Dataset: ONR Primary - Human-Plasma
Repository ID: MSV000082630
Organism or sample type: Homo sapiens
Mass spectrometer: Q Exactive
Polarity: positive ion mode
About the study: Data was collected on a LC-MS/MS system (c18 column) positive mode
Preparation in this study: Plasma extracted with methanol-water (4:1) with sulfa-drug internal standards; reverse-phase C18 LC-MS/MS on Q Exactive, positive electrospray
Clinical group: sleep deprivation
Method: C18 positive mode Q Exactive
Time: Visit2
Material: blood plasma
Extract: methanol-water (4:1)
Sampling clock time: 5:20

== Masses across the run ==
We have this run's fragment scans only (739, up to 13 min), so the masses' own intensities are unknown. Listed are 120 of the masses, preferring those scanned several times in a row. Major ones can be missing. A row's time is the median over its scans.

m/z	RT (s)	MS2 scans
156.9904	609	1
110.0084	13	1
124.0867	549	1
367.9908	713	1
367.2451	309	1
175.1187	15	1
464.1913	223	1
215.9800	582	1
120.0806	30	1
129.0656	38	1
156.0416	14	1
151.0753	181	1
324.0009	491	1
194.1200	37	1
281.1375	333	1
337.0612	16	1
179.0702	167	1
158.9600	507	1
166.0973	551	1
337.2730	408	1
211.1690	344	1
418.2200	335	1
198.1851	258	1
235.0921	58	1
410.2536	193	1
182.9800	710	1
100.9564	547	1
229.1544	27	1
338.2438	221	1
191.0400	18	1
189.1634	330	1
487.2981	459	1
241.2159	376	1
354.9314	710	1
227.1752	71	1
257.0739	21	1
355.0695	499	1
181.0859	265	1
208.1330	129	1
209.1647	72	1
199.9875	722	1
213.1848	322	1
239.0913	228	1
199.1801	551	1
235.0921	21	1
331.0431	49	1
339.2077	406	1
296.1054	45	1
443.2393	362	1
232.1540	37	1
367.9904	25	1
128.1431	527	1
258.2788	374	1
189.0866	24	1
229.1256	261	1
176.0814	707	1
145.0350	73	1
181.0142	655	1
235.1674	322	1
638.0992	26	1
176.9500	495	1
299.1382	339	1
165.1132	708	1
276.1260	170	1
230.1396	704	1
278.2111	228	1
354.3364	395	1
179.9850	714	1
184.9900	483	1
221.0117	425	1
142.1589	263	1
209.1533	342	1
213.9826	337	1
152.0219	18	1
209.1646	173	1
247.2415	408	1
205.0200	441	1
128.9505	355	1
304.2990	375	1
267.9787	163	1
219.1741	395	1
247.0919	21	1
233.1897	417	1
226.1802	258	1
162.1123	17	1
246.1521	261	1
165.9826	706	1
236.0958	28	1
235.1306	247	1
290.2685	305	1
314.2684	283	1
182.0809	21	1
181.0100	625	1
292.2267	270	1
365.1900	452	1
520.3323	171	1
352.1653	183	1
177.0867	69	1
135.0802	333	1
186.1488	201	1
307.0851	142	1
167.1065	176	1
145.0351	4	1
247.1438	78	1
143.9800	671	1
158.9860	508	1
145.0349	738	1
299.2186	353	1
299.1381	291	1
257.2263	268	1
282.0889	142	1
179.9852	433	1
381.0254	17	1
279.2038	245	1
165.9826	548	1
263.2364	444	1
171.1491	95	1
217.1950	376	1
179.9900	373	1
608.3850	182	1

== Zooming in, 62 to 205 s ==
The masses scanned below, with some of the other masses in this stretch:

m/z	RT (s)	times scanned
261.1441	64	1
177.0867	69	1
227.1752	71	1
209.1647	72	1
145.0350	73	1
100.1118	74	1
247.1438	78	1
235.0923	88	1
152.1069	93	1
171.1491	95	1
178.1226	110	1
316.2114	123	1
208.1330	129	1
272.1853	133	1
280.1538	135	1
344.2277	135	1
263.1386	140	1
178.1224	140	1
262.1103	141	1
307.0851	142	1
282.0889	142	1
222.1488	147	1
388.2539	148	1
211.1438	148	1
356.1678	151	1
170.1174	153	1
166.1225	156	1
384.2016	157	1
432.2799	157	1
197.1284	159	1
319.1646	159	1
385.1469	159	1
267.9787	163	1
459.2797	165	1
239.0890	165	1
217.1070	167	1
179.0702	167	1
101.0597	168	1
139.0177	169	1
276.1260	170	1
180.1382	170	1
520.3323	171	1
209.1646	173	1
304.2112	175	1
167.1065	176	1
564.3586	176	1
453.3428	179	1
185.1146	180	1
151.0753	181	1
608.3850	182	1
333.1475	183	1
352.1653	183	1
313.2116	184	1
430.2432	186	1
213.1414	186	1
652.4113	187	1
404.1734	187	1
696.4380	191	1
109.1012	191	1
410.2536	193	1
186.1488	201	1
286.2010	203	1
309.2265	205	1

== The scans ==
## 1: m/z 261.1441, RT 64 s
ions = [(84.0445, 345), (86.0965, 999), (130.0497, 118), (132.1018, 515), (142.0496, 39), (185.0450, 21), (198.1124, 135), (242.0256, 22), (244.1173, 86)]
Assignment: Putatively gamma-Glutamylleucine (C11H20N2O5, [M+H]+): CC(C)CC(N=C(O)CCC(N)C(=O)O)C(=O)O No standard was run, so an isomer is possible. (Carboxylic acids and derivatives).
Peak assignments:
  m/z 84.0445 C4H6NO+ loss of C7H15NO4
  m/z 86.0965 C5H12N+ loss of C6H9NO5
  m/z 130.0497 C5H8NO3+ loss of C6H13NO2
  m/z 132.1018 C6H14NO2+ loss of C5H7NO3
  m/z 142.0496 C6H8NO3+ loss of C5H13NO2
  m/z 198.1124 C10H16NO3+ loss of CH5NO2
  m/z 244.1173 C11H18NO5+ loss of NH3

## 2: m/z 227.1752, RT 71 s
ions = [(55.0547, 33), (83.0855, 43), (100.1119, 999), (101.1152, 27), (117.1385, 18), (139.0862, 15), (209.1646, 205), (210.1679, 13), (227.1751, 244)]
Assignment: The ion is C12H23N2O2+.
Peak assignments:
  m/z 83.0855 C6H11+ loss of C6H12N2O2
  m/z 100.1119 C6H14N+ loss of C6H9NO2
  m/z 209.1646 C12H21N2O+ loss of H2O
  m/z 227.1751 C12H23N2O2+ precursor

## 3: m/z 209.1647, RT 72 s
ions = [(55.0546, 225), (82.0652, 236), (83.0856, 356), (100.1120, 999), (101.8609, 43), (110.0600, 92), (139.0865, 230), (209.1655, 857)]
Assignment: The ion is C12H21N2O+.
Peak assignments:
  m/z 55.0546 C4H7+ loss of C8H14N2O
  m/z 82.0652 C5H8N+ loss of C7H13NO
  m/z 83.0856 C6H11+ loss of C6H10N2O
  m/z 100.1120 C6H14N+ loss of C6H7NO
  m/z 110.0600 C6H8NO+ loss of C6H13N
  m/z 139.0865 C7H11N2O+ loss of C5H10
  m/z 209.1655 C12H21N2O+ precursor

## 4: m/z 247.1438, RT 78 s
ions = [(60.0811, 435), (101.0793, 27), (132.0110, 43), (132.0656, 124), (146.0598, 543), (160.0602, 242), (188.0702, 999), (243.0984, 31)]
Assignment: The ion is C14H19N2O2+. Likely class: Carboxylic acids and derivatives.
Peak assignments:
  m/z 60.0811 C3H10N+ loss of C11H9NO2
  m/z 146.0598 C9H8NO+ loss of C5H11NO
  m/z 188.0702 C11H10NO2+ loss of C3H9N

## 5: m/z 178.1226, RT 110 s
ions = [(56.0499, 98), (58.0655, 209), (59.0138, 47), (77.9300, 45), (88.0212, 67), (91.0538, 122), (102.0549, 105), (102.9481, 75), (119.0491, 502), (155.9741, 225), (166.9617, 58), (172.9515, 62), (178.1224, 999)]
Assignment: The ion is C11H16NO+.
Possible structures for C11H16NO [M]+ (probability):
  trimethyl(phenacyl)azanium, C[N+](C)(C)CC(=O)c1ccccc1, p=0.23
  (3-formylphenyl)methyl-trimethylazanium, C[N+](C)(C)Cc1cccc(C=O)c1, p=0.18
  (2-formylphenyl)methyl-trimethylazanium, C[N+](C)(C)Cc1ccccc1C=O, p=0.17
  (4-formylphenyl)methyl-trimethylazanium, C[N+](C)(C)Cc1ccc(C=O)cc1, p=0.04
  something else, p=0.38
Peak assignments:
  m/z 56.0499 C3H6N+ loss of C8H10O
  m/z 58.0655 C3H8N+ loss of C8H8O
  m/z 91.0538 C7H7+ loss of C4H9NO
  m/z 119.0491 C8H7O+ loss of C3H9N
  m/z 178.1224 C11H16NO+ precursor

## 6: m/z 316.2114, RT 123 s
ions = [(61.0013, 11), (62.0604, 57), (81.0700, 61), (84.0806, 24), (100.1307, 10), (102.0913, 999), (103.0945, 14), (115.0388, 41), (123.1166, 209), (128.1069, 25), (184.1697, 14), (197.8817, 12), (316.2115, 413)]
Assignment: C16H30NO5+; most likely C16H29NO5 as [M+H]+. No structure assigned. Likely class: Fatty Acyls.
Possible structures for C16H29NO5 [M+H]+ (probability):
  COC(=O)CCC(=O)OCCN1C(C)(C)CC(O)CC1(C)C, p=0.11
  CC1(C)CC(OC(=O)CCCC(=O)O)CC(C)(C)N1CCO (in silico), p=0.03
  COC(=O)CCC(=O)OC1CC(C)(C)N(CCO)C(C)(C)C1 (in silico), p=0.03
  something else, p=0.83
Peak assignments:
  m/z 62.0604 C2H8NO+
  m/z 81.0700 C6H9+
  m/z 102.0913 C5H12NO+
  m/z 115.0388 C5H7O3+
  m/z 123.1166 C9H15+ loss of C7H15NO5
  m/z 316.2115 C16H30NO5+ precursor

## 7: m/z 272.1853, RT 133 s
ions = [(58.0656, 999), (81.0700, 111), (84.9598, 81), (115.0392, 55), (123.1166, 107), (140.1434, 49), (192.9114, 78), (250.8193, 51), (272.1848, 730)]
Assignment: C14H26NO4+; most likely C14H25NO4 as [M+H]+. No structure assigned. Likely class: Fatty Acyls.
Possible structures for C14H25NO4 [M+H]+ (probability):
  COC(=O)CCC(=O)OC1CC(C)(C)NC(C)(C)C1, p=0.25
  CC1(C)CC(OC(=O)CCCC(=O)O)CC(C)(C)N1, p=0.23
  CC(CC(=O)OC1CC(C)(C)NC(C)(C)C1)C(=O)O, p=0.04
  something else, p=0.48
Peak assignments:
  m/z 58.0656 C3H8N+
  m/z 81.0700 C6H9+ loss of C8H17NO4
  m/z 115.0392 C5H7O3+ loss of C9H19NO
  m/z 123.1166 C9H15+ loss of C5H11NO4
  m/z 140.1434 C9H18N+ loss of C5H8O4
  m/z 272.1848 C14H26NO4+ precursor

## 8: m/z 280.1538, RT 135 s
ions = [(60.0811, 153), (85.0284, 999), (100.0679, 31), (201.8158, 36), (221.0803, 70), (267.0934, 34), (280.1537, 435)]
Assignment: The ion is C15H22NO4+. Likely class: Fatty Acyls.
Peak assignments:
  m/z 60.0811 C3H10N+
  m/z 85.0284 C4H5O2+ loss of C11H17NO2
  m/z 221.0803 C12H13O4+ loss of C3H9N
  m/z 280.1537 C15H22NO4+ precursor

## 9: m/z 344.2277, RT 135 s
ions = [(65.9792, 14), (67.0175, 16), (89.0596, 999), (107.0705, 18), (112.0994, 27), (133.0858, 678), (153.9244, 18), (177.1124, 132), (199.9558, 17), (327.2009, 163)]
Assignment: heptaethylene glycol, OCCOCCOCCOCCOCCOCCOCCO; C14H30O8, [M+NH4]+. No standard was run. Likely class: Organooxygen compounds.
Possible structures for C14H30O8 [M+NH4]+ (probability):
  heptaethylene glycol, OCCOCCOCCOCCOCCOCCOCCO, p=0.95
  something else, p=0.05
Peak assignments:
  m/z 89.0596 C4H9O2+ (*CCOCCO)
  m/z 133.0858 C6H13O3+ (*CCOCCOCCO)
  m/z 177.1124 C8H17O4+ (*CCOCCOCCOCCO)
  m/z 327.2009 C14H31O8+ loss of NH3

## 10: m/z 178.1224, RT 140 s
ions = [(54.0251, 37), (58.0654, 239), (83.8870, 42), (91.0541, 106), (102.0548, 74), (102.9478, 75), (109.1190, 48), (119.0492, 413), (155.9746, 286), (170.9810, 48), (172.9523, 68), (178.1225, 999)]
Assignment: The ion is C11H16NO+.
Possible structures for C11H16NO [M]+ (probability):
  trimethyl(phenacyl)azanium, C[N+](C)(C)CC(=O)c1ccccc1, p=0.23
  (3-formylphenyl)methyl-trimethylazanium, C[N+](C)(C)Cc1cccc(C=O)c1, p=0.18
  (2-formylphenyl)methyl-trimethylazanium, C[N+](C)(C)Cc1ccccc1C=O, p=0.17
  (4-formylphenyl)methyl-trimethylazanium, C[N+](C)(C)Cc1ccc(C=O)cc1, p=0.04
  something else, p=0.38
Peak assignments:
  m/z 58.0654 C3H8N+ loss of C8H8O
  m/z 91.0541 C7H7+ loss of C4H9NO
  m/z 119.0492 C8H7O+ loss of C3H9N
  m/z 178.1225 C11H16NO+ precursor

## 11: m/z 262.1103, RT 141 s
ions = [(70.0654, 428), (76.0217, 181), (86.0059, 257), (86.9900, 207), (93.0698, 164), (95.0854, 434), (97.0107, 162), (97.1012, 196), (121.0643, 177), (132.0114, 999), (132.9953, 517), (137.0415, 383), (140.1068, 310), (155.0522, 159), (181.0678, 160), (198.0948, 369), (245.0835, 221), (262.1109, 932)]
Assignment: C11H20NO4S+; most likely C11H19NO4S as [M+H]+. No structure assigned. Likely class: Carboxylic acids and derivatives.
Possible structures for C11H19NO4S [M+H]+ (probability):
  O=C(O)CCCCCCC1NC(C(=O)O)CS1 (in silico), p=0.19
  something else, p=0.81
Peak assignments:
  m/z 70.0654 C4H8N+ loss of C7H12O4S
  m/z 76.0217 C2H6NS+ loss of C9H14O4
  m/z 86.0059 C3H4NS+ loss of C8H16O4
  m/z 86.9900 C3H3OS+ loss of C8H17NO3
  m/z 93.0698 C7H9+ loss of C4H11NO4S
  m/z 95.0854 C7H11+ loss of C4H9NO4S
  m/z 97.0107 C5H5S+ loss of C6H15NO4
  m/z 97.1012 C7H13+ loss of C4H7NO4S
  m/z 121.0643 C8H9O+
  m/z 132.0114 C4H6NO2S+ loss of C7H14O2
  m/z 132.9953 C4H5O3S+ loss of C7H15NO
  m/z 137.0415 C8H9S+
  m/z 140.1068 C8H14NO+ loss of C3H6O3S
  m/z 155.0522 C8H11OS+ loss of C3H9NO3
  m/z 181.0678 C10H13OS+
  m/z 198.0948 C10H16NOS+ loss of CH2O2 + H2O
  m/z 245.0835 C11H17O4S+ loss of NH3
  m/z 262.1109 C11H20NO4S+ precursor

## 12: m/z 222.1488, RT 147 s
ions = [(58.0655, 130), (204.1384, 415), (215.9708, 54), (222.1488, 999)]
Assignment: The ion is C13H20NO2+.
Peak assignments:
  m/z 58.0655 C3H8N+ loss of C10H12O2
  m/z 204.1384 C13H18NO+ loss of H2O
  m/z 222.1488 C13H20NO2+ precursor

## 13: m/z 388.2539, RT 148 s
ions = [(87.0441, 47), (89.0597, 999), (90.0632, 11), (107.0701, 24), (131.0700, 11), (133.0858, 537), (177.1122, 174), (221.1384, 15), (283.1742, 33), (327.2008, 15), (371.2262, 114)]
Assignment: Octaethylene glycol, OCCOCCOCCOCCOCCOCCOCCOCCO; C16H34O9, [M+NH4]+. No standard was run. Likely class: Organooxygen compounds.
Possible structures for C16H34O9 [M+NH4]+ (probability):
  Octaethylene glycol, OCCOCCOCCOCCOCCOCCOCCOCCO, p=0.90
  something else, p=0.10
Peak assignments:
  m/z 87.0441 C4H7O2+
  m/z 89.0597 C4H9O2+ (*CCOCCO)
  m/z 133.0858 C6H13O3+ (*CCOCCOCCO)
  m/z 177.1122 C8H17O4+ (*CCOCCOCCOCCO)
  m/z 371.2262 C16H35O9+ loss of NH3

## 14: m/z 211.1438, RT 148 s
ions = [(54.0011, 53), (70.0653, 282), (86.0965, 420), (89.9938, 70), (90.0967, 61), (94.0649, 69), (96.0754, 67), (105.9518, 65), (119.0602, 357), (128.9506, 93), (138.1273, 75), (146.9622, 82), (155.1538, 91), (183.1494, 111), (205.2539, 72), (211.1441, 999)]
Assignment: The ion is C11H19N2O2+. Likely class: Carboxylic acids and derivatives.
Possible structures for C11H18N2O2 [M+H]+ (probability):
  Cyclo(proline-leucine), CC(C)CC1NC(=O)C2CCCN2C1=O, p=0.17
  something else, p=0.83
Peak assignments:
  m/z 70.0653 C4H8N+ loss of C7H11NO2
  m/z 86.0965 C5H12N+ loss of C6H7NO2
  m/z 94.0649 C6H8N+ loss of C5H11NO2
  m/z 138.1273 C9H16N+ loss of C2H3NO2
  m/z 155.1538 C9H19N2+ loss of C2O2
  m/z 183.1494 C10H19N2O+ loss of CO
  m/z 211.1441 C11H19N2O2+ precursor

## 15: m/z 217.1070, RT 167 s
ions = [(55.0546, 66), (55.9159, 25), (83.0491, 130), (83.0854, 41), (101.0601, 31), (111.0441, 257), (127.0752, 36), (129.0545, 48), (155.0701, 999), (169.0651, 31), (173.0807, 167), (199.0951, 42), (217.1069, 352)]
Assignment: C10H17O5+; most likely C10H16O5 as [M+H]+. No structure assigned.
Peak assignments:
  m/z 55.0546 C4H7+ loss of C6H10O5
  m/z 83.0491 C5H7O+ loss of C5H10O4
  m/z 83.0854 C6H11+ loss of C4H6O5
  m/z 111.0441 C6H7O2+ loss of C4H10O3
  m/z 129.0545 C6H9O3+ loss of C4H8O2
  m/z 155.0701 C8H11O3+ loss of C2H6O2
  m/z 173.0807 C8H13O4+ loss of C2H4O
  m/z 217.1069 C10H17O5+ precursor

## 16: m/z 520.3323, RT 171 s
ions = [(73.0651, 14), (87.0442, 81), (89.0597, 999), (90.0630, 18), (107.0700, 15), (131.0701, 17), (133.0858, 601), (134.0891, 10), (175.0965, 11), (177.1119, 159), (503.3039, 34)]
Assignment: Neutral formula C22H46O12 ([M+NH4]+); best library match undecaethylene glycol, SMILES OCCOCCOCCOCCOCCOCCOCCOCCOCCOCCOCCO. (Organic oxygen compounds / Organooxygen compounds).
Peak assignments:
  m/z 73.0651 C4H9O+
  m/z 87.0442 C4H7O2+
  m/z 89.0597 C4H9O2+ (*CCOCCO)
  m/z 131.0701 C6H11O3+
  m/z 133.0858 C6H13O3+ (*CCOCCOCCO)
  m/z 175.0965 C8H15O4+
  m/z 177.1119 C8H17O4+ (*CCOCCOCCOCCO)

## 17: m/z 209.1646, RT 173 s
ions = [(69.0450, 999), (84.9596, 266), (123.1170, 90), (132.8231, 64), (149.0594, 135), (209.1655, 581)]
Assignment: C12H21N2O+; most likely C12H20N2O as [M+H]+. No structure assigned.
Possible structures for C12H20N2O [M+H]+ (probability):
  1-imidazol-1-ylnonan-1-one, CCCCCCCCC(=O)n1ccnc1, p=0.40
  3-imidazol-1-yl-4-propan-2-ylcyclohexan-1-ol, CC(C)C1CCC(O)CC1n1ccnc1, p=0.04
  1-cyclohexyl-3-imidazol-1-ylpropan-2-ol, OC(CC1CCCCC1)Cn1ccnc1, p=0.03
  something else, p=0.53
Peak assignments:
  m/z 69.0450 C3H5N2+ loss of C9H16O
  m/z 123.1170 C9H15+ loss of C3H6N2O
  m/z 209.1655 C12H21N2O+ precursor

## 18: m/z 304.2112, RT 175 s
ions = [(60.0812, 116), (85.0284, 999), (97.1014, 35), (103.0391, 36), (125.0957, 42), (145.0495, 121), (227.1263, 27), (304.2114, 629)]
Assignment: [M+H]+ of CAR 8:0;O, C15H29NO5 (rule-based lipid annotation).
Peak assignments:
  m/z 60.0812 C3H10N+
  m/z 85.0284 C4H5O2+
  m/z 125.0957 C8H13O+ loss of C7H17NO4
  m/z 145.0495 C6H9O4+ loss of C9H21NO
  m/z 304.2114 C15H30NO5+ precursor

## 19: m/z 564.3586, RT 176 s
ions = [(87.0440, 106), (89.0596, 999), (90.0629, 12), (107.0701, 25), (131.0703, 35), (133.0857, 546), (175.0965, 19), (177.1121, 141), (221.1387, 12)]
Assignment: [M+NH4]+ of C24H50O13. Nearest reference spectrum dodecaethylene glycol, OCCOCCOCCOCCOCCOCCOCCOCCOCCOCCOCCOCCO; the fit is partial, so an isomer is as likely. Class: Organic oxygen compounds > Organooxygen compounds.
Peak assignments:
  m/z 87.0440 C4H7O2+
  m/z 89.0596 C4H9O2+
  m/z 131.0703 C6H11O3+
  m/z 133.0857 C6H13O3+
  m/z 175.0965 C8H15O4+
  m/z 177.1121 C8H17O4+
  m/z 221.1387 C10H21O5+

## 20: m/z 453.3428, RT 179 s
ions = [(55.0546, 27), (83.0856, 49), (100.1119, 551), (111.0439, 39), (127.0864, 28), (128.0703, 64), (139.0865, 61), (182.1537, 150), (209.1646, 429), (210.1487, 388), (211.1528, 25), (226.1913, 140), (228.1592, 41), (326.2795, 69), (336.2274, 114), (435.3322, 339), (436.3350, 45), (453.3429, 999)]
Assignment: The ion is C24H45N4O4+. Likely class: Lactams.
Peak assignments:
  m/z 55.0546 C4H7+
  m/z 83.0856 C6H11+
  m/z 100.1119 C6H14N+
  m/z 111.0439 C6H7O2+
  m/z 127.0864 C6H11N2O+
  m/z 128.0703 C6H10NO2+
  m/z 139.0865 C7H11N2O+
  m/z 182.1537 C11H20NO+
  m/z 209.1646 C12H21N2O+
  m/z 210.1487 C12H20NO2+
  m/z 226.1913 C12H24N3O+
  m/z 228.1592 C12H22NO3+
  m/z 326.2795 C18H36N3O2+ loss of C6H9NO2
  m/z 336.2274 C18H30N3O3+ loss of C6H15NO
  m/z 435.3322 C24H43N4O3+ loss of H2O
  m/z 453.3429 C24H45N4O4+ precursor

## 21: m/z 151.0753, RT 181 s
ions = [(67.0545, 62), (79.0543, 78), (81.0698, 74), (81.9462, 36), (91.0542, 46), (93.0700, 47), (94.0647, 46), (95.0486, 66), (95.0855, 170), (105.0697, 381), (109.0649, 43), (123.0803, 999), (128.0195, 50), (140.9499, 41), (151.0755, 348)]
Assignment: The ion is C9H11O2+.
Possible structures for C9H12O3 [M+H-H2O]+ (probability):
  4-(cyclopenten-1-yl)-4-oxobutanoic acid, O=C(O)CCC(=O)C1=CCCC1, p=0.12
  3-(4-oxocyclohex-2-en-1-yl)propanoic acid, O=C(O)CCC1C=CC(=O)CC1, p=0.08
  something else, p=0.80
Peak assignments:
  m/z 67.0545 C5H7+ loss of C4H4O2
  m/z 79.0543 C6H7+ loss of C3H4O2
  m/z 81.0698 C6H9+ loss of C3H2O2
  m/z 91.0542 C7H7+ loss of C2H4O2
  m/z 93.0700 C7H9+ loss of C2H2O2
  m/z 95.0486 C6H7O+ loss of C3H4O
  m/z 95.0855 C7H11+ loss of C2O2
  m/z 105.0697 C8H9+ loss of CH2O2
  m/z 109.0649 C7H9O+ loss of C2H2O
  m/z 123.0803 C8H11O+ loss of CO
  m/z 151.0755 C9H11O2+ precursor

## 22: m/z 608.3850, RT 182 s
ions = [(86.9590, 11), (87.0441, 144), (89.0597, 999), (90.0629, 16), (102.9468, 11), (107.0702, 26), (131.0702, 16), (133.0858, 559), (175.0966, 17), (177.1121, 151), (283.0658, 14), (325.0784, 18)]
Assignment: HO-PEG13-OH, OCCOCCOCCOCCOCCOCCOCCOCCOCCOCCOCCOCCOCCO; C26H54O14, [M+NH4]+. No standard was run. Likely class: Organooxygen compounds.
Possible structures for C26H54O14 [M+NH4]+ (probability):
  HO-PEG13-OH, OCCOCCOCCOCCOCCOCCOCCOCCOCCOCCOCCOCCOCCO, p=0.97
  something else, p=0.03
Peak assignments:
  m/z 87.0441 C4H7O2+
  m/z 89.0597 C4H9O2+ (*CCOCCO)
  m/z 133.0858 C6H13O3+ (*CCOCCOCCO)
  m/z 177.1121 C8H17O4+ (*CCOCCOCCOCCO)

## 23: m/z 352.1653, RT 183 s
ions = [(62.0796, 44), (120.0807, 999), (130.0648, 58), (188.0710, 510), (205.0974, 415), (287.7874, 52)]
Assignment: [M+H]+ of C20H21N3O3: H-phe-trp-oh, NC(Cc1ccccc1)C(=O)NC(Cc1c[nH]c2ccccc12)C(=O)O, or an isomer much like it. Likely class: Carboxylic acids and derivatives.
Peak assignments:
  m/z 120.0807 C8H10N+
  m/z 130.0648 C9H8N+
  m/z 188.0710 C11H10NO2+ loss of C9H12N2O
  m/z 205.0974 C11H13N2O2+ loss of C9H9NO

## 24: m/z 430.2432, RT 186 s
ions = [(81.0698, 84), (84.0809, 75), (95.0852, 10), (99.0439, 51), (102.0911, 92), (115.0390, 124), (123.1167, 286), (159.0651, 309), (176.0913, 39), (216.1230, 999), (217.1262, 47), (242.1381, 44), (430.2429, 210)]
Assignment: The ion is C21H36NO8+. Likely class: Carboxylic acids and derivatives.
Peak assignments:
  m/z 81.0698 C6H9+
  m/z 84.0809 C5H10N+
  m/z 99.0439 C5H7O2+
  m/z 102.0911 C5H12NO+
  m/z 115.0390 C5H7O3+
  m/z 123.1167 C9H15+
  m/z 159.0651 C7H11O4+
  m/z 216.1230 C10H18NO4+
  m/z 242.1381 C12H20NO4+ loss of C9H16O4
  m/z 430.2429 C21H36NO8+ precursor

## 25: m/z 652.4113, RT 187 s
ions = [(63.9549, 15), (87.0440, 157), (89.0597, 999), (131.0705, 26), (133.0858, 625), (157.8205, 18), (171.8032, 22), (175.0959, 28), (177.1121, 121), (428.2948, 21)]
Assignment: Level 3: C28H58O15 | [M+NH4]+ | HO-PEG14-OH or isomer | O(CCOCCOCCOCCOCCO)CCOCCOCCOCCOCCOCCOCCOCCOCCO.
Peak assignments:
  m/z 87.0440 C4H7O2+
  m/z 89.0597 C4H9O2+
  m/z 131.0705 C6H11O3+
  m/z 133.0858 C6H13O3+
  m/z 175.0959 C8H15O4+
  m/z 177.1121 C8H17O4+

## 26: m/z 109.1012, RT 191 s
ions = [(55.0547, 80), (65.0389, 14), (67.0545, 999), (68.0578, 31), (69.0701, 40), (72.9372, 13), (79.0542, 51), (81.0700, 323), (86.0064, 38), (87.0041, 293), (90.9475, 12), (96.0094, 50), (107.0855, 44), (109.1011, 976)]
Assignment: The ion is C8H13+.
Peak assignments:
  m/z 55.0547 C4H7+ loss of C4H6
  m/z 67.0545 C5H7+ loss of C3H6
  m/z 79.0542 C6H7+ loss of C2H6
  m/z 81.0700 C6H9+ loss of C2H4
  m/z 109.1011 C8H13+ precursor

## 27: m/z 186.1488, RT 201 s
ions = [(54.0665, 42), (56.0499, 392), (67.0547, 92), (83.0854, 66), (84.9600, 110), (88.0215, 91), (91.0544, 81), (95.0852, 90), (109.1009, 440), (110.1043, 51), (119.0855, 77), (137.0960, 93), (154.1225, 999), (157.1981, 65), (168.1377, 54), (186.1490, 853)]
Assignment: The ion is C10H20NO2+.
Peak assignments:
  m/z 56.0499 C3H6N+ loss of C7H14O2
  m/z 67.0547 C5H7+ loss of C5H13NO2
  m/z 83.0854 C6H11+ loss of C4H9NO2
  m/z 91.0544 C7H7+
  m/z 95.0852 C7H11+ loss of C3H9NO2
  m/z 109.1009 C8H13+ loss of C2H7NO2
  m/z 119.0855 C9H11+
  m/z 137.0960 C9H13O+
  m/z 154.1225 C9H16NO+ loss of CH4O
  m/z 168.1377 C10H18NO+ loss of H2O
  m/z 186.1490 C10H20NO2+ precursor

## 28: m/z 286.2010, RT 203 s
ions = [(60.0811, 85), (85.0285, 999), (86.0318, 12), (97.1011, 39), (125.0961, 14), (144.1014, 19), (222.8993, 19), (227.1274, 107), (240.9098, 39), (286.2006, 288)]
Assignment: The ion is C15H28NO4+. Likely class: Fatty Acyls.
Peak assignments:
  m/z 60.0811 C3H10N+
  m/z 85.0285 C4H5O2+
  m/z 227.1274 C12H19O4+ loss of C3H9N
  m/z 286.2006 C15H28NO4+ precursor

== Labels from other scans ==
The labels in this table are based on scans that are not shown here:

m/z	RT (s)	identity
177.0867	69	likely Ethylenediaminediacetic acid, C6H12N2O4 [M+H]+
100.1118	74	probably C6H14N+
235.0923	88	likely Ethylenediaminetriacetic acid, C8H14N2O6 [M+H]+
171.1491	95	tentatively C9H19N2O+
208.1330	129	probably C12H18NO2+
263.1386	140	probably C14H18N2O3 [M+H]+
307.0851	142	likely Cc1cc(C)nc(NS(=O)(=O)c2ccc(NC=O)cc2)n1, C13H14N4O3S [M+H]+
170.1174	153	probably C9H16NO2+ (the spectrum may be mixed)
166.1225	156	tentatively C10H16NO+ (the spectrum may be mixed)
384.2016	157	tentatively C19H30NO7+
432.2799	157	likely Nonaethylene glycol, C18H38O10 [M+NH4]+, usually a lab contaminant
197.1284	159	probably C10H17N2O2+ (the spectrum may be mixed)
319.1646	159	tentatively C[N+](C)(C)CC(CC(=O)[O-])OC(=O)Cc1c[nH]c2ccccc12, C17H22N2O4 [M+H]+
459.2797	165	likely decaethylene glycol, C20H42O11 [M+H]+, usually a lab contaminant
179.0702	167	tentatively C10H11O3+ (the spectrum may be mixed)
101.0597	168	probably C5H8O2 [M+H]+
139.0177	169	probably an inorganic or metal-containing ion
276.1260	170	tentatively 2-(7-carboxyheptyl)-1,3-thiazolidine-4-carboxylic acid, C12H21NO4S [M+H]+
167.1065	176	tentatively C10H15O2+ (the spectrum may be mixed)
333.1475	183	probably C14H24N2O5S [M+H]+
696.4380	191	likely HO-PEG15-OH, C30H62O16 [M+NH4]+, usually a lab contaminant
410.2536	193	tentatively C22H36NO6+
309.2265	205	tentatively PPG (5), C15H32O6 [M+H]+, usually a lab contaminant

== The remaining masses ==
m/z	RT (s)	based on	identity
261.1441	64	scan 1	putatively gamma-Glutamylleucine or an isomer, C11H20N2O5 [M+H]+
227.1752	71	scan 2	C12H23N2O2+
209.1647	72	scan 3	C12H21N2O+
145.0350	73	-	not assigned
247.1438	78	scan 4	C14H19N2O2+
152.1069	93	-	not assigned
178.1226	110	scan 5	C11H16NO+
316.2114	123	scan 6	probably C16H29NO5 [M+H]+
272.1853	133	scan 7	probably C14H25NO4 [M+H]+
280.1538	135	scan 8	C15H22NO4+
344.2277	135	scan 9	heptaethylene glycol, C14H30O8 [M+NH4]+, usually a lab contaminant
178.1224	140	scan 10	C11H16NO+
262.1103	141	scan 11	probably C11H19NO4S [M+H]+
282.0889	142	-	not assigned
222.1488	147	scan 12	C13H20NO2+
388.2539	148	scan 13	Octaethylene glycol, C16H34O9 [M+NH4]+, usually a lab contaminant
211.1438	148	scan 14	C11H19N2O2+
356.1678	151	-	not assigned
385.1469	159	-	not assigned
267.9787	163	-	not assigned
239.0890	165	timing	probably [M+Na]+ of the molecule that gives 217.1070 (C10H16O5)
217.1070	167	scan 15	probably C10H16O5 [M+H]+
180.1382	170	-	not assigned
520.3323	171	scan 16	putatively undecaethylene glycol, C22H46O12 [M+NH4]+, usually a lab contaminant
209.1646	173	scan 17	probably C12H20N2O [M+H]+
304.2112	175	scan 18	CAR 8:0;O, C15H29NO5 [M+H]+
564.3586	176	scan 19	tentatively dodecaethylene glycol or an isomer, C24H50O13 [M+NH4]+, usually a lab contaminant
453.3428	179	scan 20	C24H45N4O4+
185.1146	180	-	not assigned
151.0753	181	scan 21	C9H11O2+
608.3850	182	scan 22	HO-PEG13-OH, C26H54O14 [M+NH4]+, usually a lab contaminant
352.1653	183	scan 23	H-phe-trp-oh or an isomer, C20H21N3O3 [M+H]+
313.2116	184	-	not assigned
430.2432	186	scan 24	C21H36NO8+
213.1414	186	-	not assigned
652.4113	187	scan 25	tentatively HO-PEG14-OH or an isomer, C28H58O15 [M+NH4]+, usually a lab contaminant
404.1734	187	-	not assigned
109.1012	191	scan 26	C8H13+
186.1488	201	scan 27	C10H20NO2+
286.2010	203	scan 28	C15H28NO4+

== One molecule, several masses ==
- At 167 s, 2 masses probably come from one molecule, C10H16O5: 217.1070 [M+H]+ and 239.0890 [M+Na]+.